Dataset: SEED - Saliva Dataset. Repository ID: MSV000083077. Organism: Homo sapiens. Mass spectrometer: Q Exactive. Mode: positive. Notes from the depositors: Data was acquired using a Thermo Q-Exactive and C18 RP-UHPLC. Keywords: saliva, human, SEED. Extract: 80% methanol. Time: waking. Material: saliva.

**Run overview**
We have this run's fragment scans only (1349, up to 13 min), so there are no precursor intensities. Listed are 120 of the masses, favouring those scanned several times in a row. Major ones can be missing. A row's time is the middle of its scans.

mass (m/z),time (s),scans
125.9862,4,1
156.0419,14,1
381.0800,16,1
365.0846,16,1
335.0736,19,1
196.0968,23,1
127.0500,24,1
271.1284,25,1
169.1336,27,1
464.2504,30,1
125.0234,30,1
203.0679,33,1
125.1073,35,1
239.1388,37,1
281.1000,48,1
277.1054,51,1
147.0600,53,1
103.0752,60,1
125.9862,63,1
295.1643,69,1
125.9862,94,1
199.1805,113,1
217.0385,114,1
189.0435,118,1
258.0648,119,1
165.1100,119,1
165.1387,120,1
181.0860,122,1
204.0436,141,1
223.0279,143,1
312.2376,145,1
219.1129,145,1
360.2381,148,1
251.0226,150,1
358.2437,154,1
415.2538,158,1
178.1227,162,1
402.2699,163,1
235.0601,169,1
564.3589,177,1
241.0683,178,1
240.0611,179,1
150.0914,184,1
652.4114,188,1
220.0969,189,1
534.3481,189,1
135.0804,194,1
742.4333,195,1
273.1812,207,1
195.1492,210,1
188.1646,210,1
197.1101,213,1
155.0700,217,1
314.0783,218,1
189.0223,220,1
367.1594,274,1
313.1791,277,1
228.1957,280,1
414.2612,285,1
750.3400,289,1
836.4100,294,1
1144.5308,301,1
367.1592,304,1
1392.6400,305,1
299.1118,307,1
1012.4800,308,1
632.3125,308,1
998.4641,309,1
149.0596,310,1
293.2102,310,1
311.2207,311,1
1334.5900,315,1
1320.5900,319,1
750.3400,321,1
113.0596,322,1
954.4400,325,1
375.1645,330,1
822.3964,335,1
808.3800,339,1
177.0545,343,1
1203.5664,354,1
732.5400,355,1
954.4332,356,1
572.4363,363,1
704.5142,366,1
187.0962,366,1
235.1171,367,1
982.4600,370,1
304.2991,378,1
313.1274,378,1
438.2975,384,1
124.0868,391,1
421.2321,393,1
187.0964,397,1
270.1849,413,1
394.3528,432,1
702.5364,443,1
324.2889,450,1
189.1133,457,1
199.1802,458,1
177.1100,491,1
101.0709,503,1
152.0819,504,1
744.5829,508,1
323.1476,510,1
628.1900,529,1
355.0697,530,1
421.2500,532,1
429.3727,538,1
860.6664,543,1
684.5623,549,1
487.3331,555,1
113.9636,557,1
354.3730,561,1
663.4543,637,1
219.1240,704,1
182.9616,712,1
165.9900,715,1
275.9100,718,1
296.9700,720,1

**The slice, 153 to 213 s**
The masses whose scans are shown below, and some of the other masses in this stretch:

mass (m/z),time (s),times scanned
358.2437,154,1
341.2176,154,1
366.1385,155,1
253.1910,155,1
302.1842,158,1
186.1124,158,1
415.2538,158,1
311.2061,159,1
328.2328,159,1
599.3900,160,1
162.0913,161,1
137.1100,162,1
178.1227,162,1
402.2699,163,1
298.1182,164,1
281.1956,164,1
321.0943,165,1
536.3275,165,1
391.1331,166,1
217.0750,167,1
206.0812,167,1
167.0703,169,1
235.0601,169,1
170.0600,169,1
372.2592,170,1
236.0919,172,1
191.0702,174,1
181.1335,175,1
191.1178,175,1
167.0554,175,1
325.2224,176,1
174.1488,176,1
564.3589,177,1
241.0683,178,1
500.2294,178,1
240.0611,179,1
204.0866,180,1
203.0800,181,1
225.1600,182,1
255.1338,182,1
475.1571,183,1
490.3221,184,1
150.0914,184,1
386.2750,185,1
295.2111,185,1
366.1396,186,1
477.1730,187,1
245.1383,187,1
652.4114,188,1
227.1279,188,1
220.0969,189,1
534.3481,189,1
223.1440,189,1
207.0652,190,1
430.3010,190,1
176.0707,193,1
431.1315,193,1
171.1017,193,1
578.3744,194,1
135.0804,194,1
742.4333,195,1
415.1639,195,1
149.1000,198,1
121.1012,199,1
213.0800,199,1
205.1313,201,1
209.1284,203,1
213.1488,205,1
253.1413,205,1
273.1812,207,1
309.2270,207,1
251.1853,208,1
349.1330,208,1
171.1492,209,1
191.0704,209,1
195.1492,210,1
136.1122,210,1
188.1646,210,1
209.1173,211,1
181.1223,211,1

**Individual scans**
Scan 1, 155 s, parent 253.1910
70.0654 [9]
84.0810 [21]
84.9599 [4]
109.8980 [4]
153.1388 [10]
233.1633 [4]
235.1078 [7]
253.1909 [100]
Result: Ion formula probably C14H25N2O2+. Confidence 0.79.
Assigned peaks: 70.0654 = C4H8N+ (C10H17NO2 lost); 84.0810 = C5H10N+ (C9H15NO2 lost); 153.1388 = C9H17N2+ (C5H8O2 lost); 253.1909 = C14H25N2O2+ (precursor)

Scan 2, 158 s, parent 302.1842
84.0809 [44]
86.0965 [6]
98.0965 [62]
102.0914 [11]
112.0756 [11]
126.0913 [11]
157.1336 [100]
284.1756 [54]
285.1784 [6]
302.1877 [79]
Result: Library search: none. Formula: undetermined. Fragments with one fitting formula: 157.1336 C8H17N2O+, 126.0913 C7H12NO+, 112.0756 C6H10NO+, 102.0914 C5H12NO+, 98.0965 C6H12N+, 86.0965 C5H12N+, 84.0809 C5H10N+. Often a marker: 84.0809 (lysine or pipecolate immonium); isomers are possible.

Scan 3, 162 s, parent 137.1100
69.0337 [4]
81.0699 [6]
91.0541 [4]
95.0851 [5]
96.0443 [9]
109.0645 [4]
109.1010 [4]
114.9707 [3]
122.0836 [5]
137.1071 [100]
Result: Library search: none. Formula: undetermined.

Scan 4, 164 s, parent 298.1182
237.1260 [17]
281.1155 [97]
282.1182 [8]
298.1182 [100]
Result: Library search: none. Candidate ion formulas, none certain: C16H16N3O3+ 0.89. The first would be C16H15N3O3 as [M+H]+.

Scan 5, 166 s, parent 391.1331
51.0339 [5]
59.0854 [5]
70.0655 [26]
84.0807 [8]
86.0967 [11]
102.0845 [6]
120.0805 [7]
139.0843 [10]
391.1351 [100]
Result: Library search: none. Formula: undetermined. Fragments with one fitting formula: 120.0805 C8H10N+, 86.0967 C5H12N+, 84.0807 C5H10N+, 70.0655 C4H8N+, 59.0854 C4H11+. Often a marker: 120.0805 (phenylalanine immonium), 86.0967 (leucine or isoleucine immonium), 84.0807 (lysine or pipecolate immonium); isomers are possible.

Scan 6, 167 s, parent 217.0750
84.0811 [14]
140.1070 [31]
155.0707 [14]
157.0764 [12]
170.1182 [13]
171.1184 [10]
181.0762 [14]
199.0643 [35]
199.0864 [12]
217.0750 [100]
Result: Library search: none. Formula: undetermined. Losses from the precursor: H2O to 199.0643. Fragments with one fitting formula: 140.1070 C8H14NO+, 84.0811 C5H10N+. Often a marker: 84.0811 (lysine or pipecolate immonium); isomers are possible.

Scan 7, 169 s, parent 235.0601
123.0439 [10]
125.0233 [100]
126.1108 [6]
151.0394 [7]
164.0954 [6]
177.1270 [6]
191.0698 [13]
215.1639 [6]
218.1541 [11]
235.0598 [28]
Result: Ion C12H11O5+, likely [M+H]+ of C12H10O5; structure open. Confidence 0.73.
Assigned peaks: 123.0439 = C7H7O2+ (C5H4O3 lost); 125.0233 = C6H5O3+ (C6H6O2 lost); 151.0394 = C8H7O3+ (C4H4O2 lost); 191.0698 = C11H11O3+ (CO2 lost); 235.0598 = C12H11O5+ (precursor)

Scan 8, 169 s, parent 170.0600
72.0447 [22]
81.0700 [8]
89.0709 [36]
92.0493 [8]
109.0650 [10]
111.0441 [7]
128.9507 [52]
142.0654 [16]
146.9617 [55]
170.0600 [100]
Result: Composition C11H8NO+; not identified further. May be an in-source fragment.

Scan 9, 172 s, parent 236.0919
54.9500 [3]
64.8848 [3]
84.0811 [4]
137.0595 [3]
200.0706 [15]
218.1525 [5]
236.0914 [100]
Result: Ion formula probably C12H14NO4+. Confidence 0.51.
Assigned peaks: 84.0811 = C5H10N+ (C7H4O4 lost); 137.0595 = C8H9O2+ (C4H5NO2 lost); 200.0706 = C12H10NO2+ (2 H2O lost); 236.0914 = C12H14NO4+ (precursor)
Chance of each structure for C12H13NO4 [M+H]+: 20% O=C1C=C2C3C4ON5C3CCC5C2(CC4O)O1; 80% not listed

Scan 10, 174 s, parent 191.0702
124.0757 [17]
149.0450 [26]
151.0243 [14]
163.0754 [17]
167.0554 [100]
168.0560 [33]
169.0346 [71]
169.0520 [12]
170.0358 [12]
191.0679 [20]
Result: Composition C11H11O3+; not identified further. A better scan would help confirm this. Some main peaks are unassigned, so the spectrum may be mixed.

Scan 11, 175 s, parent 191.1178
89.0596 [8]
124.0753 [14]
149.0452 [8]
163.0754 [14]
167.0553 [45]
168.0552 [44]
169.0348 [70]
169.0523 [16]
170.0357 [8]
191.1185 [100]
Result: Composition C11H15N2O+; not identified further. This ion alone may not settle the call. Some main peaks are unassigned, so the spectrum may be mixed.

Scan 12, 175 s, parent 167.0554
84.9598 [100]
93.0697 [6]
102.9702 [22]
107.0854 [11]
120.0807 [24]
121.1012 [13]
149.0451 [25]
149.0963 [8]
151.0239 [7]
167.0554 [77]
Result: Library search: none. Formula: undetermined. Losses from the precursor: H2O to 149.0451.

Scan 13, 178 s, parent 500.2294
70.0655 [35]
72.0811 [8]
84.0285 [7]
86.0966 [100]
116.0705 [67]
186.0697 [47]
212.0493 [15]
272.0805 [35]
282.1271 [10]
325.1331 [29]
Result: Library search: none. Formula: undetermined. Fragments with one fitting formula: 116.0705 C5H10NO2+, 86.0966 C5H12N+, 72.0811 C4H10N+, 70.0655 C4H8N+. Often a marker: 86.0966 (leucine or isoleucine immonium), 70.0655 (proline immonium); isomers are possible.

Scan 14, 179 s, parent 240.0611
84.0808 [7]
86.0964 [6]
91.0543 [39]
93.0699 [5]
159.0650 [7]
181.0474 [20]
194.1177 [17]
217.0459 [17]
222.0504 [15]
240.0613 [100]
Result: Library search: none. Formula: undetermined. Losses from the precursor: H2O to 222.0504. Fragments with one fitting formula: 86.0964 C5H12N+. Often a marker: 86.0964 (leucine or isoleucine immonium); isomers are possible.

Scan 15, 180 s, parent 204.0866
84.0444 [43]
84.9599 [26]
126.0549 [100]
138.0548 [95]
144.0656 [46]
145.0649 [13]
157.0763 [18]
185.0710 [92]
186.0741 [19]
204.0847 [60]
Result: [M+H-H2O]+ of C8H15NO6; probably N-acetylglucosamine, CC(=O)NC1C(O)OC(CO)C(O)C1O or a near isomer. Confidence 0.74. Class: Organooxygen compounds.
Assigned peaks: 84.0444 = C4H6NO+ (C4H8O4 lost); 126.0549 = C6H8NO2+ (C2H6O3 lost); 138.0548 = C7H8NO2+; 144.0656 = C6H10NO3+ (C2H4O2 lost); 204.0847 = C8H14NO5+ (precursor)
Chance of each structure for C8H15NO6 [M+H-H2O]+: 43% N-acetylglucosamine, CC(=O)NC1C(O)OC(CO)C(O)C1O; 5% N-Acetyl-D-Mannosamine, CC(=O)NC(C=O)C(O)C(O)C(O)CO; 52% not listed

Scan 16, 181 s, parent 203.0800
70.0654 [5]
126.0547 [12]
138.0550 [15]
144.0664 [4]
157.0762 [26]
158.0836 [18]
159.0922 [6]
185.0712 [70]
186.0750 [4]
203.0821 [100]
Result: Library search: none. Formula: undetermined. Fragments with one fitting formula: 159.0922 C10H11N2+, 157.0762 C10H9N2+, 138.0550 C7H8NO2+, 126.0547 C6H8NO2+, 70.0654 C4H8N+.

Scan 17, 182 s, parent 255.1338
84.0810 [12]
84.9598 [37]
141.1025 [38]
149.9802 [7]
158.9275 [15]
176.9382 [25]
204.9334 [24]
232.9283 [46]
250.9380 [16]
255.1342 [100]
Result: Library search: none. Formula: undetermined. Fragments with one fitting formula: 141.1025 C7H13N2O+, 84.0810 C5H10N+. Often a marker: 84.0810 (lysine or pipecolate immonium); isomers are possible.

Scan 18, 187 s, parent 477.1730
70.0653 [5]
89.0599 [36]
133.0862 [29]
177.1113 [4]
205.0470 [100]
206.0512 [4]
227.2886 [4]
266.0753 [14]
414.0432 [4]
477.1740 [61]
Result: Ion formula probably C22H30NaO10+. Confidence 0.66.
Assigned peaks: 89.0599 = C4H9O2+; 133.0862 = C6H13O3+; 177.1113 = C8H17O4+; 205.0470 = C9H10NaO4+; 266.0753 = C11H15NaO6+•; 477.1740 = C22H30NaO10+ (precursor)

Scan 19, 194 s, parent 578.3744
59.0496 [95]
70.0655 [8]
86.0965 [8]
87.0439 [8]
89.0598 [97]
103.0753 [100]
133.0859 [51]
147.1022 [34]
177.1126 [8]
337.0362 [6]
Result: [M+NH4]+ of C25H52O13, probably COCCOCCOCCOCCOCCOCCOCCOCCOCCOCCOCCOCCO. Confidence 0.72.
Assigned peaks: 59.0496 = C3H7O+; 87.0439 = C4H7O2+; 89.0598 = C4H9O2+; 103.0753 = C5H11O2+; 133.0859 = C6H13O3+; 147.1022 = C7H15O3+; 177.1126 = C8H17O4+
Chance of each structure for C25H52O13 [M+NH4]+: 72% COCCOCCOCCOCCOCCOCCOCCOCCOCCOCCOCCOCCO; 28% not listed

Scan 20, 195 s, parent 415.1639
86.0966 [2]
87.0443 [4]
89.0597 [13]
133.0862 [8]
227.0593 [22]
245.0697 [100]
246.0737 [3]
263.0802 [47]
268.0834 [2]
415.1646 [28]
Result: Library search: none. Formula: undetermined. Fragments with one fitting formula: 133.0862 C6H13O3+, 89.0597 C4H9O2+.

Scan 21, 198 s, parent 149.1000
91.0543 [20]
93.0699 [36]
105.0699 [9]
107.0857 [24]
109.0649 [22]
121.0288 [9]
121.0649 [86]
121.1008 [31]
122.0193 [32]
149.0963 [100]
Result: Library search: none. Formula: undetermined.

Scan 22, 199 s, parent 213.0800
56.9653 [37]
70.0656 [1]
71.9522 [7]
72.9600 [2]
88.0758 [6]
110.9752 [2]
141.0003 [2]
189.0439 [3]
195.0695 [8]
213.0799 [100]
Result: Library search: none. Formula: undetermined. Losses from the precursor: H2O to 195.0695.

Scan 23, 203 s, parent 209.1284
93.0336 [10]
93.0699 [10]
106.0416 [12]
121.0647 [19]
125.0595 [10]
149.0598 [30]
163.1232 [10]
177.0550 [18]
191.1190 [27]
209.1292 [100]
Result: Ion formula probably C11H17N2O2+. Confidence 0.58.
Assigned peaks: 93.0336 = C6H5O+ (C5H12N2O lost); 93.0699 = C7H9+ (C4H8N2O2 lost); 106.0416 = C7H6O+•; 121.0647 = C8H9O+ (C3H8N2O lost); 125.0595 = C7H9O2+ (C4H8N2 lost); 149.0598 = C9H9O2+ (C2H8N2 lost); 163.1232 = C10H15N2+ (CH2O2 lost); 209.1292 = C11H17N2O2+ (precursor)

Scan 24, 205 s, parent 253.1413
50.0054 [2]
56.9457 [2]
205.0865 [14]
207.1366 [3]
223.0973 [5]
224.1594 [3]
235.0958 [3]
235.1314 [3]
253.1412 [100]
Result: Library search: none. Formula: undetermined. Losses from the precursor: H2O to 235.1314, CH2O2 to 207.1366.

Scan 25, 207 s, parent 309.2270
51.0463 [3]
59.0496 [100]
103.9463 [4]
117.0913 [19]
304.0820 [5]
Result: [M+H]+ of C15H32O6, probably PPG (5), CC(O)COC(C)COC(C)COC(C)COC(C)CO. Confidence 0.81. Class: Organooxygen compounds.
Assigned peaks: 59.0496 = C3H7O+; 117.0913 = C6H13O2+ (C9H20O4 lost)
Chance of each structure for C15H32O6 [M+H]+: 81% PPG (5), CC(O)COC(C)COC(C)COC(C)COC(C)CO; 8% CC(O)COC(C)COCC(C)OCC(C)OCC(C)O; 3% CC(O)COCC(C)OC(C)COCC(C)OC(C)CO; 8% not listed

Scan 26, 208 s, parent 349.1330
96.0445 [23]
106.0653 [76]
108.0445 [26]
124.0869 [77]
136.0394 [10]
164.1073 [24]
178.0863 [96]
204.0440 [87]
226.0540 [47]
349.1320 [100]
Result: Tentatively Cc1cc(C)nc(NS(=O)(=O)c2ccc(NC(=O)C(C)C)cc2)n1 or a related isomer (C16H20N4O3S, [M+H]+). Confidence 0.51. Class: Benzene and substituted derivatives.
Assigned peaks: 96.0445 = C5H6NO+; 106.0653 = C7H8N+; 108.0445 = C6H6NO+; 124.0869 = C6H10N3+; 136.0394 = C7H6NO2+; 164.1073 = C10H14NO+ (C6H7N3O2S lost); 178.0863 = C10H12NO2+ (C6H9N3OS lost); 226.0540 = C10H12NO3S+ (C6H9N3 lost); 349.1320 = C16H21N4O3S+ (precursor)

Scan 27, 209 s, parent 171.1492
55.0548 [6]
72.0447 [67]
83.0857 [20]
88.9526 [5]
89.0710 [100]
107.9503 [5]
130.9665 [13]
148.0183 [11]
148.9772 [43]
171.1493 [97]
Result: Ion C9H19N2O+, likely [M+H]+ of C9H18N2O; structure open. Confidence 0.88.
Assigned peaks: 55.0548 = C4H7+ (C5H12N2O lost); 72.0447 = C3H6NO+ (C6H13N lost); 83.0857 = C6H11+ (C3H8N2O lost); 89.0710 = C3H9N2O+ (C6H10 lost); 171.1493 = C9H19N2O+ (precursor)
Chance of each structure for C9H18N2O [M+H]+: 49% 3-Cyclohexyl-1,1-dimethylurea, CN(C)C(=O)NC1CCCCC1; 51% not listed

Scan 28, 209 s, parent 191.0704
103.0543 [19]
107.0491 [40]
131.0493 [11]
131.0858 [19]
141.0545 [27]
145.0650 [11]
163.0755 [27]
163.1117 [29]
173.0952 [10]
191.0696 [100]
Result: Composition C11H11O3+; not identified further. Confidence 0.99.
Assigned peaks: 103.0543 = C8H7+ (C3H4O3 lost); 107.0491 = C7H7O+ (C4H4O2 lost); 131.0493 = C9H7O+ (C2H4O2 lost); 141.0545 = C7H9O3+ (C4H2 lost); 145.0650 = C10H9O+ (CH2O2 lost); 163.0755 = C10H11O2+ (CO lost); 191.0696 = C11H11O3+ (precursor)

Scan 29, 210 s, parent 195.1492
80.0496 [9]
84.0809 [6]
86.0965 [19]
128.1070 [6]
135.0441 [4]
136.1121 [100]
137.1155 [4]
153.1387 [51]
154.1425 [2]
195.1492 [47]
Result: Composition C11H19N2O+; not identified further. Confidence 0.99.
Assigned peaks: 80.0496 = C5H6N+ (C6H13NO lost); 84.0809 = C5H10N+ (C6H9NO lost); 86.0965 = C5H12N+ (C6H7NO lost); 128.1070 = C7H14NO+ (C4H5N lost); 136.1121 = C9H14N+ (C2H5NO lost); 153.1387 = C9H17N2+ (C2H2O lost); 195.1492 = C11H19N2O+ (precursor)

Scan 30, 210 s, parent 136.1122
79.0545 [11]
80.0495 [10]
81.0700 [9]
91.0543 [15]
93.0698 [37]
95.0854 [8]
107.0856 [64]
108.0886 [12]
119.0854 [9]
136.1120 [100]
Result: Composition C9H14N+; not identified further. May be an in-source fragment. Confidence 1.00.
Assigned peaks: 79.0545 = C6H7+ (C3H7N lost); 80.0495 = C5H6N+ (C4H8 lost); 81.0700 = C6H9+ (C3H5N lost); 91.0543 = C7H7+ (C2H7N lost); 93.0698 = C7H9+ (C2H5N lost); 95.0854 = C7H11+ (C2H3N lost); 107.0856 = C8H11+ (CH3N lost); 119.0854 = C9H11+ (NH3 lost); 136.1120 = C9H14N+ (precursor)

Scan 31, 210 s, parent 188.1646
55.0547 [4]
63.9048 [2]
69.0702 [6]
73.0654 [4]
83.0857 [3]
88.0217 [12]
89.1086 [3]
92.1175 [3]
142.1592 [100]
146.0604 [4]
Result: [M+H]+ of C10H21NO2; best candidate, uncertain: 2-Aminodecanoic acid, CCCCCCCCC(N)C(=O)O. Confidence 0.67. Class: Carboxylic acids and derivatives.
Assigned peaks: 69.0702 = C5H9+ (C5H13NO2 lost); 73.0654 = C4H9O+ (C6H13NO lost); 142.1592 = C9H20N+ (CH2O2 lost)
Chance of each structure for C10H21NO2 [M+H]+: 67% 2-Aminodecanoic acid, CCCCCCCCC(N)C(=O)O; 3% 2-amino-8-methylnonanoic acid, CC(C)CCCCCC(N)C(=O)O; 30% not listed

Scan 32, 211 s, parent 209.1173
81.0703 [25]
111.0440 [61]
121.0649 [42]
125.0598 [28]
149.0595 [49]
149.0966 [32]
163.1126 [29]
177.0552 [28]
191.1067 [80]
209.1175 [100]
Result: Composition C12H17O3+; not identified further. Confidence 0.99.
Assigned peaks: 81.0703 = C6H9+ (C6H8O3 lost); 111.0440 = C6H7O2+ (C6H10O lost); 121.0649 = C8H9O+ (C4H8O2 lost); 125.0598 = C7H9O2+ (C5H8O lost); 149.0595 = C9H9O2+ (C3H8O lost); 149.0966 = C10H13O+ (C2H4O2 lost); 163.1126 = C11H15O+ (CH2O2 lost); 191.1067 = C12H15O2+ (H2O lost); 209.1175 = C12H17O3+ (precursor)

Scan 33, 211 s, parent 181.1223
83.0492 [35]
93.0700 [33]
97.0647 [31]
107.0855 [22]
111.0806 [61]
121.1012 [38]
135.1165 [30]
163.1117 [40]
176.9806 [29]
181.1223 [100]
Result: Composition C11H17O2+; not identified further. May be an in-source fragment. Confidence 1.00.
Assigned peaks: 83.0492 = C5H7O+ (C6H10O lost); 93.0700 = C7H9+ (C4H8O2 lost); 97.0647 = C6H9O+ (C5H8O lost); 107.0855 = C8H11+ (C3H6O2 lost); 111.0806 = C7H11O+ (C4H6O lost); 121.1012 = C9H13+ (C2H4O2 lost); 135.1165 = C10H15+ (CH2O2 lost); 163.1117 = C11H15O+ (H2O lost); 181.1223 = C11H17O2+ (precursor)

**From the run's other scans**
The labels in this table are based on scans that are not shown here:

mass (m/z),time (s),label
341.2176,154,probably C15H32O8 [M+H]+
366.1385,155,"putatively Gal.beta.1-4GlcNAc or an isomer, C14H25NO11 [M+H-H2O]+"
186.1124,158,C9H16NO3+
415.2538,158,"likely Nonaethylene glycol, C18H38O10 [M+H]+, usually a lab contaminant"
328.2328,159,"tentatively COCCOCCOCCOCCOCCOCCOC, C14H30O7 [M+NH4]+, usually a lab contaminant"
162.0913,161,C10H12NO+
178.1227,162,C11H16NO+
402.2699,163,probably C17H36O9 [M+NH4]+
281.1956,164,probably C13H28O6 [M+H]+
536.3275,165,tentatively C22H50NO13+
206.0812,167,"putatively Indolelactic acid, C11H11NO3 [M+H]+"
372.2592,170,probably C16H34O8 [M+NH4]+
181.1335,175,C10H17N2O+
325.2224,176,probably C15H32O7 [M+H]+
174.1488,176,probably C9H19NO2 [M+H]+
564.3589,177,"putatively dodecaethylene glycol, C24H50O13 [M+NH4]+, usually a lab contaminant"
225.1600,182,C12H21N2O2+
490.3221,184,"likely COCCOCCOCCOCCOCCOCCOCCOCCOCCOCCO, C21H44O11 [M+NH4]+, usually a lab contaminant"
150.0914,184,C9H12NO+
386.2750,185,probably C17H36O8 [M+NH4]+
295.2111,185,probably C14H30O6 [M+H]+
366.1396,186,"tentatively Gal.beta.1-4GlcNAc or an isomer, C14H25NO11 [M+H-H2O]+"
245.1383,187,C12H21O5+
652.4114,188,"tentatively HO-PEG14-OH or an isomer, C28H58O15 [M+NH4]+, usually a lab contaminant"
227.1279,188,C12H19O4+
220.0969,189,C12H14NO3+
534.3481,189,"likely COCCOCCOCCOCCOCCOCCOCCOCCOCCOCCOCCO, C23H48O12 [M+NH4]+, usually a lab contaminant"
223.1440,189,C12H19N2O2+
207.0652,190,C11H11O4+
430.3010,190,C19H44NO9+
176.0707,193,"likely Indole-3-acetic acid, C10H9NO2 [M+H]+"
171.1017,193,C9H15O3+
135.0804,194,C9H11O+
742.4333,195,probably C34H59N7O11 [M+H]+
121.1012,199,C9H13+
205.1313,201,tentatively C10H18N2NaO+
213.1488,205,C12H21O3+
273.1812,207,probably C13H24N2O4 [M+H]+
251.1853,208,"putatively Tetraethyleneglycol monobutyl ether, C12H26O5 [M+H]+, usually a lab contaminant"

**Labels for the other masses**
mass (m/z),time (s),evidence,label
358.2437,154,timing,probably [M+NH4]+ of the molecule that gives 341.2176 (C15H32O8)
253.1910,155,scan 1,tentatively C14H25N2O2+
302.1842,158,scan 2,unknown
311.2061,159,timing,"probably [M+H]+ of the molecule that gives 328.2328 (tentatively COCCOCCOCCOCCOCCOCCOC), usually a lab contaminant"
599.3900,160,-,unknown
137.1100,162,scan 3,unknown
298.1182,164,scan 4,unknown
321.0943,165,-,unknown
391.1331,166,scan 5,unknown
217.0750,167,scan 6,unknown
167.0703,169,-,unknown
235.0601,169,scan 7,probably C12H10O5 [M+H]+
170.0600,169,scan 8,probably C11H8NO+
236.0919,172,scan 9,tentatively C12H14NO4+
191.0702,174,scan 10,probably C11H11O3+ (the spectrum may be mixed)
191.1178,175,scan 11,probably C11H15N2O+ (the spectrum may be mixed)
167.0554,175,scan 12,unknown
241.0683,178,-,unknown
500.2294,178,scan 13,unknown
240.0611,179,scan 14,unknown
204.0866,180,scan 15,"likely N-acetylglucosamine or an isomer, C8H15NO6 [M+H-H2O]+"
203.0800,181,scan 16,unknown
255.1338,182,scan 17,unknown
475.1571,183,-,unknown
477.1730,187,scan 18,tentatively C22H30NaO10+
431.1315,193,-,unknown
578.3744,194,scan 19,"likely COCCOCCOCCOCCOCCOCCOCCOCCOCCOCCOCCOCCO, C25H52O13 [M+NH4]+, usually a lab contaminant"
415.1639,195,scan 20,unknown
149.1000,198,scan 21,unknown
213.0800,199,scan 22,unknown
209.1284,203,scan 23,tentatively C11H17N2O2+
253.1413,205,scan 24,unknown
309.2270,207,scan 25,"likely PPG (5), C15H32O6 [M+H]+, usually a lab contaminant"
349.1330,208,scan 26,"tentatively Cc1cc(C)nc(NS(=O)(=O)c2ccc(NC(=O)C(C)C)cc2)n1 or an isomer, C16H20N4O3S [M+H]+"
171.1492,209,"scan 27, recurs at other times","probably C9H18N2O [M+H]+ (perhaps background, or a peak's tail)"
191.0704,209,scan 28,C11H11O3+
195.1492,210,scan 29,C11H19N2O+
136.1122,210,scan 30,C9H14N+
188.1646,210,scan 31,"tentatively 2-Aminodecanoic acid, C10H21NO2 [M+H]+"
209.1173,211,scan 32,C12H17O3+
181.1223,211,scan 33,C11H17O2+

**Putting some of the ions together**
- At 154 s, 2 masses probably come from one molecule, C15H32O8: 341.2176 [M+H]+ and 358.2437 [M+NH4]+.
- At 159 s, 2 masses probably come from one molecule, tentatively COCCOCCOCCOCCOCCOCCOC (C14H30O7), usually a lab contaminant: 328.2328 [M+NH4]+ and 311.2061 [M+H]+.